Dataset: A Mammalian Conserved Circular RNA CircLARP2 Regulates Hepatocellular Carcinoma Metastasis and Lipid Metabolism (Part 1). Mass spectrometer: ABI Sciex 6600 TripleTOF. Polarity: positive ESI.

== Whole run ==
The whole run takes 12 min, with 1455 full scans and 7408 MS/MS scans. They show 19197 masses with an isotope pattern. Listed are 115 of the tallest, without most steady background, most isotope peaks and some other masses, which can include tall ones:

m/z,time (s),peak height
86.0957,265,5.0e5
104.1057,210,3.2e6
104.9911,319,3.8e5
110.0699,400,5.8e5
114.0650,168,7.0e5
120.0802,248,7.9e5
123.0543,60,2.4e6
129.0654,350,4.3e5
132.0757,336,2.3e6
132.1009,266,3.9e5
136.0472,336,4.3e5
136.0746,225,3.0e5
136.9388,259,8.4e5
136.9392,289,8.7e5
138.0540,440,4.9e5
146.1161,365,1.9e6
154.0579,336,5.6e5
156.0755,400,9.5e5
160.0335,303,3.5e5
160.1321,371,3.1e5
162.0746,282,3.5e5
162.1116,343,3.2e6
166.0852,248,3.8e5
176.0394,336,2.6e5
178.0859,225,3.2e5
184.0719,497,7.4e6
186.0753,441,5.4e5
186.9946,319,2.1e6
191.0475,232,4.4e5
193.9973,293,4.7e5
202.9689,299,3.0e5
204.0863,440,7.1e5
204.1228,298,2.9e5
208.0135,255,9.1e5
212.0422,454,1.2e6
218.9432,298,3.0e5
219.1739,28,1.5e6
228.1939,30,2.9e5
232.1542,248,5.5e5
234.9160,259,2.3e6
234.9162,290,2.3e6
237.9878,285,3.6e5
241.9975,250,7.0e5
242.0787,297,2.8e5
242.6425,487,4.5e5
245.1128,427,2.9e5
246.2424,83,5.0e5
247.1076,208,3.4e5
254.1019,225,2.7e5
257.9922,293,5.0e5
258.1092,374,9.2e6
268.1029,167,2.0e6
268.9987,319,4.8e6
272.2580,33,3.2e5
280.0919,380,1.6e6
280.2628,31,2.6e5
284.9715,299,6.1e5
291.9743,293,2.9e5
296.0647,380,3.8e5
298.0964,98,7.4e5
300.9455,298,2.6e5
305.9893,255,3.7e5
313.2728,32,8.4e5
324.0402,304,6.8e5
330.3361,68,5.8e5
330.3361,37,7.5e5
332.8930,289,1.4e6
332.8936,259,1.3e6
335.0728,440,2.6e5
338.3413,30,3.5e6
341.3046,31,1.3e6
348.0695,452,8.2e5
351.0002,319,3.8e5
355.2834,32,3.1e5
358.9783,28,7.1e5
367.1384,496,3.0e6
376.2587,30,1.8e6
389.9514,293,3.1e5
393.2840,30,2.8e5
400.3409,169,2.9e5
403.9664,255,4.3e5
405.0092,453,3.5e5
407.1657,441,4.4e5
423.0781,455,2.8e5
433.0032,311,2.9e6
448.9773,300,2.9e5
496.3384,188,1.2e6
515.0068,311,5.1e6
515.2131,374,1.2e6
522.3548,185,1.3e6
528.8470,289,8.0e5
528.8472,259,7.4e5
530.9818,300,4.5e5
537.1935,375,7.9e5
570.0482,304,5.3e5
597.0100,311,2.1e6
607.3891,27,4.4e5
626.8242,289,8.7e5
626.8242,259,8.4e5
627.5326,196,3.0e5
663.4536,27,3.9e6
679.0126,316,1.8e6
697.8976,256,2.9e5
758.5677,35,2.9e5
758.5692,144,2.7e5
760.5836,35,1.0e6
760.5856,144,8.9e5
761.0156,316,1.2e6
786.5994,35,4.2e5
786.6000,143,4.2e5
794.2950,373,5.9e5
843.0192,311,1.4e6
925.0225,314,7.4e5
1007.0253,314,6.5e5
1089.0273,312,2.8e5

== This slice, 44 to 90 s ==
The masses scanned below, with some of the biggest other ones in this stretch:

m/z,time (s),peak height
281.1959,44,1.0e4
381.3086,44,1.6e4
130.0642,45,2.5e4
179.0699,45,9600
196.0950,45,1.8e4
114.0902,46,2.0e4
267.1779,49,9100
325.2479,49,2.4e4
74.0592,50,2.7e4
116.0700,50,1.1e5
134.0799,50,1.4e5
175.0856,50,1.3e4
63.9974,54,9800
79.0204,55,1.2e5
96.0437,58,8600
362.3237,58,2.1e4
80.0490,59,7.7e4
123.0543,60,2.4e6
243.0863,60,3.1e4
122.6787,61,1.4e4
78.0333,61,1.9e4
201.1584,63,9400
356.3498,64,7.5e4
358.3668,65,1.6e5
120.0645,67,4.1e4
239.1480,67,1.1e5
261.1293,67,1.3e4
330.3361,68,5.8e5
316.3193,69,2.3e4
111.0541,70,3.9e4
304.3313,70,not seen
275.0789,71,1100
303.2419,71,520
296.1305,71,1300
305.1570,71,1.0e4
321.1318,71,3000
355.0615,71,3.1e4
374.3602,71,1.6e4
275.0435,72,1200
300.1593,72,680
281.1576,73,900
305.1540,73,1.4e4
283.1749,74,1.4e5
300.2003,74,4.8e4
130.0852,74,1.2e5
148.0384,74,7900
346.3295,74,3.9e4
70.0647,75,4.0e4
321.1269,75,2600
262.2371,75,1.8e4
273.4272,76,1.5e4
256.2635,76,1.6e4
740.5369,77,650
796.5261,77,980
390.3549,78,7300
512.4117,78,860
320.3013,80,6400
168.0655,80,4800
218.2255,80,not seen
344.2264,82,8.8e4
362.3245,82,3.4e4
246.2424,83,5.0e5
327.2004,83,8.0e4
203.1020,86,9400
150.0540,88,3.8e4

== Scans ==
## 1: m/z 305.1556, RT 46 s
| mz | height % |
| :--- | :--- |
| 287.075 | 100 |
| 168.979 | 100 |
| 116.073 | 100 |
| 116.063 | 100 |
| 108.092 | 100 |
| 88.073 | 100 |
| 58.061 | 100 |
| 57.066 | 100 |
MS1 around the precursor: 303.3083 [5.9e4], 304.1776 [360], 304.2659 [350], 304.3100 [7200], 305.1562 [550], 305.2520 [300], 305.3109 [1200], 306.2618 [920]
Ion formula probably C12H26NaO7+. Another ion of the same compound would help confirm this. The spectrum may be mixed.

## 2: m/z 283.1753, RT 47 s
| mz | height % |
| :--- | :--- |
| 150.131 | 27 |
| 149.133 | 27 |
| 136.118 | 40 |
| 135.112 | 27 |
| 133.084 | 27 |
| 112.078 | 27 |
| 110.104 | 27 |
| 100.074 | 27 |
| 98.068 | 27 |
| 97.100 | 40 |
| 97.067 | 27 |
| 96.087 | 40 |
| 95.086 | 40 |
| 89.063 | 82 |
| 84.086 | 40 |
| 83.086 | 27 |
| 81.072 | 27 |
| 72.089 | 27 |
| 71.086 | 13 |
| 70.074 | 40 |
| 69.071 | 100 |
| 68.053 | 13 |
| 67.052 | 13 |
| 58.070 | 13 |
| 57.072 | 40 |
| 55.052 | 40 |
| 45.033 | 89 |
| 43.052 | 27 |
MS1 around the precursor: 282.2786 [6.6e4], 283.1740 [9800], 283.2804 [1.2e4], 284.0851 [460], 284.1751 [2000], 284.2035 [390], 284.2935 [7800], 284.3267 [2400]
Comes out with scan 1, and the two masses fit one molecule, C12H26O7, as [M+Na]+ there and [M+H]+ here. The ion is then C12H27O7+.

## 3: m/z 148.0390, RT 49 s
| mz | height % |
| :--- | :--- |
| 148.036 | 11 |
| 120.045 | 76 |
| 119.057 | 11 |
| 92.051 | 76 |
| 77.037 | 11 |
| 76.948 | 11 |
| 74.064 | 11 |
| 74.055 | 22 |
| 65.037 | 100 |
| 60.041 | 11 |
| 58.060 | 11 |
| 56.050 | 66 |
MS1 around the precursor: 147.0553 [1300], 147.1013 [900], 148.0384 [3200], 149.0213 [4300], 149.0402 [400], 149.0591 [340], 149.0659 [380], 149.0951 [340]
Ion C8H6NO2+, likely [M+H]+ of C8H5NO2; structure open. Much of the strong signal is not assigned to this ion.

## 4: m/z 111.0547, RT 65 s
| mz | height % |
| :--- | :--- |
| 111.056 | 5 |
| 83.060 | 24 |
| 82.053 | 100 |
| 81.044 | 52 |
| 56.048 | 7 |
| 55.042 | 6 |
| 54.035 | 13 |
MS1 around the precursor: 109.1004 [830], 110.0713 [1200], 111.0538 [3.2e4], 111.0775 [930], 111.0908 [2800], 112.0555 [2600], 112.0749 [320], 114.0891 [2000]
The ion is C5H7N2O+. Confidence 1.00. Likely class: Azoles.
Peak assignments:
  54.035: C3H4N+ (C2H3NO lost)
  81.044: C4H5N2+ (CH2O lost)
  83.060: C4H7N2+ (CO lost)
  111.056: precursor

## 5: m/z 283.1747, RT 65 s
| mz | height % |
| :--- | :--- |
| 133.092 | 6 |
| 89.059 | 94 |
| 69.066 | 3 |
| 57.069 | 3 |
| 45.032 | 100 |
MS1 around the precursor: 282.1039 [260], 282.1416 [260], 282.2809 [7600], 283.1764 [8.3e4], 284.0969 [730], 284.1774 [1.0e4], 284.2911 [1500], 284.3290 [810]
This mass peaks at the same time as that of scan 1, and the two masses fit one molecule, C12H26O7, as [M+Na]+ there and [M+H]+ here. C12H26O7, seen as [M+H]+; assigned to Hexaethylene glycol, OCCOCCOCCOCCOCCOCCO. Confidence 0.93. Likely class: Organooxygen compounds.
Possible structures for C12H26O7 [M+H]+ (probability):
  Hexaethylene glycol, OCCOCCOCCOCCOCCOCCO, p=0.93
  not listed, p=0.07
Peak assignments:
  45.032: C2H5O+
  89.059: C4H9O2+ from *CCOCCO

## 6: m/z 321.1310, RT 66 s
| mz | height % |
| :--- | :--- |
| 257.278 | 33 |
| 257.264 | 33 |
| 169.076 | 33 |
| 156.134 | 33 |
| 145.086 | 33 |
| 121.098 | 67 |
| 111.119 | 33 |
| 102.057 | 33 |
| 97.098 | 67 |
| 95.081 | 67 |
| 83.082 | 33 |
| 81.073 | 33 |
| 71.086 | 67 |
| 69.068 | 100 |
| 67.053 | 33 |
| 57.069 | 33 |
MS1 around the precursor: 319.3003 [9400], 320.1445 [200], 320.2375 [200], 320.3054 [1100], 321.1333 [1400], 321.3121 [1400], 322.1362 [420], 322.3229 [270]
Appears at about the same time as scan 5, and the two masses fit one molecule, C12H26O7, as [M+H]+ there and [M+K]+ here. The ion is then C12H26KO7+.

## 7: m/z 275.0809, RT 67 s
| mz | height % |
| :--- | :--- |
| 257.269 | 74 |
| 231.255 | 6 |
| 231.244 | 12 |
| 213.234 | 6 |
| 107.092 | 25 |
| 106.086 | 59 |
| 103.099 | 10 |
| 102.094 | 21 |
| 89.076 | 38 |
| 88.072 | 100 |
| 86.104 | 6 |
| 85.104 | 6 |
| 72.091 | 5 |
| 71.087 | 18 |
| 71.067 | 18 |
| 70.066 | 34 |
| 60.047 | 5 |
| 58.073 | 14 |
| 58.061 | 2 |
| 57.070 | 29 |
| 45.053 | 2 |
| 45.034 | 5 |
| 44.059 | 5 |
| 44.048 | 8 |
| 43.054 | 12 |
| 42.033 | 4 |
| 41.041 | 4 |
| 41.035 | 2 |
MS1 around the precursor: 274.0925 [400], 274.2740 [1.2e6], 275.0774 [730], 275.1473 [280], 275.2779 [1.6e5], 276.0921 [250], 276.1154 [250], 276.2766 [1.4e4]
By mass alone: 106.086 C4H12NO2+, 71.087 C5H11+, 70.066 C4H8N+, 57.070 C4H9+, 44.048 C2H6N+, 43.054 C3H7+. Possible markers: 70.066 (proline immonium).

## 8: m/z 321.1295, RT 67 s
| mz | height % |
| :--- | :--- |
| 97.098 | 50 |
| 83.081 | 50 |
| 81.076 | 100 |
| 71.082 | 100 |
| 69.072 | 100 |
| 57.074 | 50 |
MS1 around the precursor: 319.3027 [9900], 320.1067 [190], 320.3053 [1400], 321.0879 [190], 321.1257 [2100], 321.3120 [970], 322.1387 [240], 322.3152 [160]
The ion is C12H26KO7+. Another ion of the same compound would help confirm this. Much of the strong signal is not assigned to this ion.

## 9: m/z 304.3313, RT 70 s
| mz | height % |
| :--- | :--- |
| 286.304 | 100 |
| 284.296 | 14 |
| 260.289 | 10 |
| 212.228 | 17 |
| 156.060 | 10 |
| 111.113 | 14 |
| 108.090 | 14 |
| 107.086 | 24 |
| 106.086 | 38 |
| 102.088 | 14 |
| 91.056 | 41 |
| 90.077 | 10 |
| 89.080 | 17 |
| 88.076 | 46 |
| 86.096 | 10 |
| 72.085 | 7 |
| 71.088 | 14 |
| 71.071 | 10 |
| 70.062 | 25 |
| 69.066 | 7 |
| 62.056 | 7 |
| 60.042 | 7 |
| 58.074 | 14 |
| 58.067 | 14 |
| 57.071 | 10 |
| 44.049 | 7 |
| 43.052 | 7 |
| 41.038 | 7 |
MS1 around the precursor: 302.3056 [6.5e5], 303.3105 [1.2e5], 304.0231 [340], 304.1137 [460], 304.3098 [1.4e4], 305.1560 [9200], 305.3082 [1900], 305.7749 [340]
By mass alone: 88.076 C4H10NO+, 86.096 C5H12N+, 57.071 C4H9+, 44.049 C2H6N+, 41.038 C3H5+.

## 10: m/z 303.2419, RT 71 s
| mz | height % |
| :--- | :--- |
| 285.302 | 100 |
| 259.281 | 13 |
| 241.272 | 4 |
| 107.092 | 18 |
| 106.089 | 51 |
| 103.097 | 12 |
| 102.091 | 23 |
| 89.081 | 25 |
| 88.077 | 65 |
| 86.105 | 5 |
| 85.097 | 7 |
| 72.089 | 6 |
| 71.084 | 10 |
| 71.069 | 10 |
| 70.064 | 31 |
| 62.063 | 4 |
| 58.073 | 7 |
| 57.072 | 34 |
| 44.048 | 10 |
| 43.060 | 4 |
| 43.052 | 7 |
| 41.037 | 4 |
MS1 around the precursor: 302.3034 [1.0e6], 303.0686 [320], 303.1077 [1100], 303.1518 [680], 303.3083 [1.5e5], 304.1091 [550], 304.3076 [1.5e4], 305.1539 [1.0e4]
By mass alone: 103.097 C3H11N4+, 71.084 C5H11+, 70.064 C4H8N+, 44.048 C2H6N+. Possible markers: 70.064 (proline immonium). The spectrum may be mixed.

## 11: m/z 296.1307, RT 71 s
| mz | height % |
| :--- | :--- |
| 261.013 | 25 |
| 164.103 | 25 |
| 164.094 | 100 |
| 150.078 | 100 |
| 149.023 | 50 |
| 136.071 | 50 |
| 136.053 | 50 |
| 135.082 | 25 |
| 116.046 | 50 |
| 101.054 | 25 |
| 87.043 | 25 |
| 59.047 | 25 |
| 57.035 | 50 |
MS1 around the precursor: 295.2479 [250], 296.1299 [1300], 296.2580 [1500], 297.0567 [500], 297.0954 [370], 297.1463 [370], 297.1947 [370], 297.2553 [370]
By mass alone: 87.043 C4H7O2+, 57.035 C3H5O+. The spectrum may be mixed.

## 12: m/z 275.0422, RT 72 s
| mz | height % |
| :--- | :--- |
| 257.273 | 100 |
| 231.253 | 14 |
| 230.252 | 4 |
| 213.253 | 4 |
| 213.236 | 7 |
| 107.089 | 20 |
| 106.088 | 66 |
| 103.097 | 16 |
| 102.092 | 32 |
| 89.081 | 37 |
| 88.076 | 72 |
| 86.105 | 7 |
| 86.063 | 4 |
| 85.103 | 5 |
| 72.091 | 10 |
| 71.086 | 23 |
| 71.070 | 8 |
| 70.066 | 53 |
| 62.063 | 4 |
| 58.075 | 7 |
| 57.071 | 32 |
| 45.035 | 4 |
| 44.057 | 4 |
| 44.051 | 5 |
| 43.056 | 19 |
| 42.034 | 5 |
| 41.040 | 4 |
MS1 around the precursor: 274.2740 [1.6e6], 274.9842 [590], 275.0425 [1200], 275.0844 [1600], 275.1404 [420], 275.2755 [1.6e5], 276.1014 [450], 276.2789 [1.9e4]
By mass alone: 88.076 C4H10NO+, 71.086 C5H11+, 70.066 C4H8N+, 57.071 C4H9+. Possible markers: 70.066 (proline immonium). The spectrum may be mixed.

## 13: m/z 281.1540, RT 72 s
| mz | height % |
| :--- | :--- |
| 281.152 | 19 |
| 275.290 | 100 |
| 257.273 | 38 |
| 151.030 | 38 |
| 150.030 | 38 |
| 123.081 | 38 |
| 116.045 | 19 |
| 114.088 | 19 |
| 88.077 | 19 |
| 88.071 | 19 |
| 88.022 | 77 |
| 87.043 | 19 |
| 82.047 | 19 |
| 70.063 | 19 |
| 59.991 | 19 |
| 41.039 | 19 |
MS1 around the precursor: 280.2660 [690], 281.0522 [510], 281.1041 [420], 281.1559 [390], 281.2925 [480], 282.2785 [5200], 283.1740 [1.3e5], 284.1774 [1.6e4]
By mass alone: 123.081 C8H11O+, 87.043 C4H7O2+, 41.039 C3H5+. The spectrum may be mixed.

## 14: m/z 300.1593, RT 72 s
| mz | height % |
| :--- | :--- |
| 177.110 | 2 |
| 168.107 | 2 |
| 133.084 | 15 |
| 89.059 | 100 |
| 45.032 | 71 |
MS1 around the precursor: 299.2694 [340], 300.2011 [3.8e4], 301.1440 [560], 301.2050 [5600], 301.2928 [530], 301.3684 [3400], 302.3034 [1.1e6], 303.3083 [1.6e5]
By mass alone: 89.059 C4H9O2+, 45.032 C2H5O+. Possible markers: 89.059 (polyethylene glycol unit). The spectrum may be mixed.

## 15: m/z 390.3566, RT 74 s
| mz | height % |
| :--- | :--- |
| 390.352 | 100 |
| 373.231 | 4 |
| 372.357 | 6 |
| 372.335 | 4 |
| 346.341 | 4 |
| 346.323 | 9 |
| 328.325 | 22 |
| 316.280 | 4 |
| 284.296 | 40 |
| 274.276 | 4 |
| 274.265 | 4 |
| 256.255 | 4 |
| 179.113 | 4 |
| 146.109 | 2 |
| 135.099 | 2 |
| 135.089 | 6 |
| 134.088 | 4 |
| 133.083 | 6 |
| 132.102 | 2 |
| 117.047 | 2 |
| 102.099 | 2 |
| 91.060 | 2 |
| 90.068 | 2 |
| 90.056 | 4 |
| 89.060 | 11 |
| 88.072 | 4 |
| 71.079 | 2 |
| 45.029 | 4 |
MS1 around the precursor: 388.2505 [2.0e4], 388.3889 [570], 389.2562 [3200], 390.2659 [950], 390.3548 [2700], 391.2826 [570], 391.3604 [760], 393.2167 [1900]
By mass alone: 90.056 C3H8NO2+, 89.060 C4H9O2+. Possible markers: 89.060 (polyethylene glycol unit).

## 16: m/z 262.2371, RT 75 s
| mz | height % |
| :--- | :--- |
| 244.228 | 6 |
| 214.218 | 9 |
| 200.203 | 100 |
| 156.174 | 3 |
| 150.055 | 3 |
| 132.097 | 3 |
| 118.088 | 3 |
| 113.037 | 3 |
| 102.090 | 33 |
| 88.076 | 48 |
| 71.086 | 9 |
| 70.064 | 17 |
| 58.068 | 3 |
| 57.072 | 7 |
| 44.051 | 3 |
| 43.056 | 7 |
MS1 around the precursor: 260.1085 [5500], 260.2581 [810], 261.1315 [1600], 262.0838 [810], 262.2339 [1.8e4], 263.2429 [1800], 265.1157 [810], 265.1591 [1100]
Ion formula probably C14H32NO3+. This spectrum alone may not be enough to confirm it.

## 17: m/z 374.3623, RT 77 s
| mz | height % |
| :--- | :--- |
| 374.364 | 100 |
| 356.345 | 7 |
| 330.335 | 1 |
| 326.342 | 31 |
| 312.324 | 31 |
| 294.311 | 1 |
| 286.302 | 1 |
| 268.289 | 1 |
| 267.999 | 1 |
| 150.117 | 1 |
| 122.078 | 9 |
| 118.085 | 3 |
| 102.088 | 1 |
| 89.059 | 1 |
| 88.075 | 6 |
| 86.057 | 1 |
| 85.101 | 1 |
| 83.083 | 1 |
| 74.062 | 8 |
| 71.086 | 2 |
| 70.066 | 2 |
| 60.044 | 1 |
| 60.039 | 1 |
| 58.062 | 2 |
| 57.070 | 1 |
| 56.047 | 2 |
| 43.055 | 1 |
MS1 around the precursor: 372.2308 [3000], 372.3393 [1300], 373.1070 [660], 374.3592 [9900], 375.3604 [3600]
Ion formula probably C22H48NO3+. A better scan would help confirm this. Confidence 0.69.
Peak assignments:
  57.070: C4H9+
  70.066: C4H8N+
  71.086: C5H11+
  88.075: C4H10NO+
  118.085: C5H12NO2+
  312.324: C20H42NO+ (C2H6O2 lost)
  326.342: C21H44NO+ (CH4O2 lost)
  374.364: precursor

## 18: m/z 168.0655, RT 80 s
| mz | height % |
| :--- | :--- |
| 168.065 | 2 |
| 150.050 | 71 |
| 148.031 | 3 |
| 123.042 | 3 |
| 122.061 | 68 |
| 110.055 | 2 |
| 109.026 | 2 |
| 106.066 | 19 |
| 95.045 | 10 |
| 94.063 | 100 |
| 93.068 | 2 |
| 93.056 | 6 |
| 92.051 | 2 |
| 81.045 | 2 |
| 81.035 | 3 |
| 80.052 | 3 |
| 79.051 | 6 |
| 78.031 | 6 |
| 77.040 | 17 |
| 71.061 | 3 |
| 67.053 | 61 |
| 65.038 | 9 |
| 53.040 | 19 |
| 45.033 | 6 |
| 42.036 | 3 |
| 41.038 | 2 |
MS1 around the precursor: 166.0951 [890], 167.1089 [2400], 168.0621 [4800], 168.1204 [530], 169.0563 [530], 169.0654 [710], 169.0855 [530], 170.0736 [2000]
The ion is C8H10NO3+. A better scan would help confirm this.

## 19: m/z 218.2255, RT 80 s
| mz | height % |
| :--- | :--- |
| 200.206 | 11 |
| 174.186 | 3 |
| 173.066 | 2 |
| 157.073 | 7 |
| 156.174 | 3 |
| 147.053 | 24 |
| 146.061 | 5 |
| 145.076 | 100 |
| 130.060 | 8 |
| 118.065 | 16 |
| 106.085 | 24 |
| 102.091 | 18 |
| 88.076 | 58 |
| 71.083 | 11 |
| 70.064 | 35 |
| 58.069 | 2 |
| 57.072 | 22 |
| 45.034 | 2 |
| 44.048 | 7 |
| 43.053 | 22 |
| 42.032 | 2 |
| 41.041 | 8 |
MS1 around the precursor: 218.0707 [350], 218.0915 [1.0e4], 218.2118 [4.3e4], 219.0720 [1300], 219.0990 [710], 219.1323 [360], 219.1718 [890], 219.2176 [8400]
Unassigned.

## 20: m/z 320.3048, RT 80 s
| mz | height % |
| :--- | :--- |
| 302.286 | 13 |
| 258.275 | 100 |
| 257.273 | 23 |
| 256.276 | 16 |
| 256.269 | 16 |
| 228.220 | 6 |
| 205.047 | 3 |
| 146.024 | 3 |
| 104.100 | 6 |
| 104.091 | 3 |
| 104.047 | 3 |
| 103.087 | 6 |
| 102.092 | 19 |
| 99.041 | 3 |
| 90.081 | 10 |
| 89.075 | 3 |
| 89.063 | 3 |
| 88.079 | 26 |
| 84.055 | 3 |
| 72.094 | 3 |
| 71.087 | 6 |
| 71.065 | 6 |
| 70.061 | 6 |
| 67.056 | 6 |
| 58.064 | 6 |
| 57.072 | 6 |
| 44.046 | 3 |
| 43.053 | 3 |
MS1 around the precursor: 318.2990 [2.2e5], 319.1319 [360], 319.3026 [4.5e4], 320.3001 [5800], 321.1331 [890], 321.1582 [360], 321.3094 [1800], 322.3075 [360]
By mass alone: 103.087 C4H11N2O+, 102.092 C5H12NO+, 71.087 C5H11+, 58.064 C3H8N+.

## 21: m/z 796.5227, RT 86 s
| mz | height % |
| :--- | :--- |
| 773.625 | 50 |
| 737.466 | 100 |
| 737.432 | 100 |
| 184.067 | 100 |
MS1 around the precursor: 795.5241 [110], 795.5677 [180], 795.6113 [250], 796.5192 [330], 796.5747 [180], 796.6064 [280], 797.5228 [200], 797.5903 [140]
Ion formula probably C45H76NNaO7P+. Another ion of the same compound would help confirm this. The spectrum may be mixed.

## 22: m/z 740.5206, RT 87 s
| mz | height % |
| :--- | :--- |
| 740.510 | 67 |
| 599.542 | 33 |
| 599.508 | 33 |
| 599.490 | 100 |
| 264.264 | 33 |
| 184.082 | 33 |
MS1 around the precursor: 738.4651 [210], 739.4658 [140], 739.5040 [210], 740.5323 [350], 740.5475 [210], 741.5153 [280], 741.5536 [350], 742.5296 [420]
Lipid: PE 36:4 (C41H74NO8P, [M+H]+). Sum composition; the individual chains are not resolved.
Peak assignments:
  599.542: C40H71O3+

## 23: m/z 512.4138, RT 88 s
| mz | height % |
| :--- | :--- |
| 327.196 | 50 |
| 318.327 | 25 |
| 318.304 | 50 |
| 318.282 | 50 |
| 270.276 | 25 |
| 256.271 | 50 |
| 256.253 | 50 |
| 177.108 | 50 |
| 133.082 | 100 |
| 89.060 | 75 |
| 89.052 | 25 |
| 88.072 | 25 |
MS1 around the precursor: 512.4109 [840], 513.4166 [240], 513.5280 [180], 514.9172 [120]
The ion is C26H58NO8+. A better scan would help confirm this. Much of the strong signal is not assigned to this ion.

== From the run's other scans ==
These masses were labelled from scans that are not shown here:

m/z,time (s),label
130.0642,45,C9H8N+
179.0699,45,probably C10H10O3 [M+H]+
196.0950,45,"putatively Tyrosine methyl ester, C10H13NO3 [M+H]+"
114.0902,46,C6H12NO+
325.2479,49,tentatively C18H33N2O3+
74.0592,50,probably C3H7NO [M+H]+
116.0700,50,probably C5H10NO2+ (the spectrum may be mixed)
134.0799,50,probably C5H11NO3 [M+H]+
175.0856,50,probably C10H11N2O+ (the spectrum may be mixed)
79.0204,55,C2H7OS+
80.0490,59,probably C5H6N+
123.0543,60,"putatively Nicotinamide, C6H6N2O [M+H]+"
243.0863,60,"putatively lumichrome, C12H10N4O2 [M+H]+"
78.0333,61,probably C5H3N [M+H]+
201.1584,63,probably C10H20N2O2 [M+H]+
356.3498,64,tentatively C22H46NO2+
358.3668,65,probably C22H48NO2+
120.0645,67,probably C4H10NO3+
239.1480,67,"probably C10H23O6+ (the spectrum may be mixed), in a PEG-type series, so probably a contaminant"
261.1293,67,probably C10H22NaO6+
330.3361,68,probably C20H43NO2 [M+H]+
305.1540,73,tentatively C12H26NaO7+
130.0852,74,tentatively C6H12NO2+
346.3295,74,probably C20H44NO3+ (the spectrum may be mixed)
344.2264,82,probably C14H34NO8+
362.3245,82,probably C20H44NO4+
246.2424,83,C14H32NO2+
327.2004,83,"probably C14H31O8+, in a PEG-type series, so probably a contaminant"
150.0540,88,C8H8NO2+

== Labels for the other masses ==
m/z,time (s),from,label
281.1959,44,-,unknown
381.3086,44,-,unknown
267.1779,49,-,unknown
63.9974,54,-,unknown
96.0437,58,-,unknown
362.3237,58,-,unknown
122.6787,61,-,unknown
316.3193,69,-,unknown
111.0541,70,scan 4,C5H7N2O+
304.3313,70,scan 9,unknown
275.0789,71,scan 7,unknown
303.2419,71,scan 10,unknown
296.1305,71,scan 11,unknown
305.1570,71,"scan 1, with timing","probably [M+Na]+ of the molecule that gives 283.1749 (Hexaethylene glycol), usually a lab contaminant"
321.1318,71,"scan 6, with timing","probably [M+K]+ of the molecule that gives 283.1749 (Hexaethylene glycol), usually a lab contaminant"
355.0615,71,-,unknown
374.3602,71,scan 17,tentatively C22H48NO3+
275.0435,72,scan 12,unknown
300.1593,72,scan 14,unknown
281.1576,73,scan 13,unknown
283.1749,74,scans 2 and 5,"Hexaethylene glycol, C12H26O7 [M+H]+, usually a lab contaminant"
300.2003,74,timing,"probably [M+NH4]+ of the molecule that gives 283.1749 (Hexaethylene glycol), usually a lab contaminant"
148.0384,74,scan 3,probably C8H5NO2 [M+H]+ (the spectrum may be mixed)
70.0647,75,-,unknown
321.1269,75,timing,probably [M+K]+ of the molecule that gives 305.1540 (tentatively C12H26O7)
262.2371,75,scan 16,tentatively C14H32NO3+
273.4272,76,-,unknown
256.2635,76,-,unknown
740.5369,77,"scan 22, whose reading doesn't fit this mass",unknown
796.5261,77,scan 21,tentatively C45H76NNaO7P+ (the spectrum may be mixed)
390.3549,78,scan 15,unknown
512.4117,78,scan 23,probably C26H58NO8+ (the spectrum may be mixed)
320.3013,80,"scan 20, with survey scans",probably an isotope peak of 318.2990
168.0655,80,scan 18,probably C8H10NO3+
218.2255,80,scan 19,unknown
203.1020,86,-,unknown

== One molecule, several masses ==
- At 73 s, 2 masses probably come from one molecule, C12H26O7: 305.1540 [M+Na]+ and 321.1269 [M+K]+.
- At 74 s, 4 masses probably come from one molecule, Hexaethylene glycol (C12H26O7), usually a lab contaminant: 283.1749 [M+H]+, 305.1570 [M+Na]+, 300.2003 [M+NH4]+ and 321.1318 [M+K]+.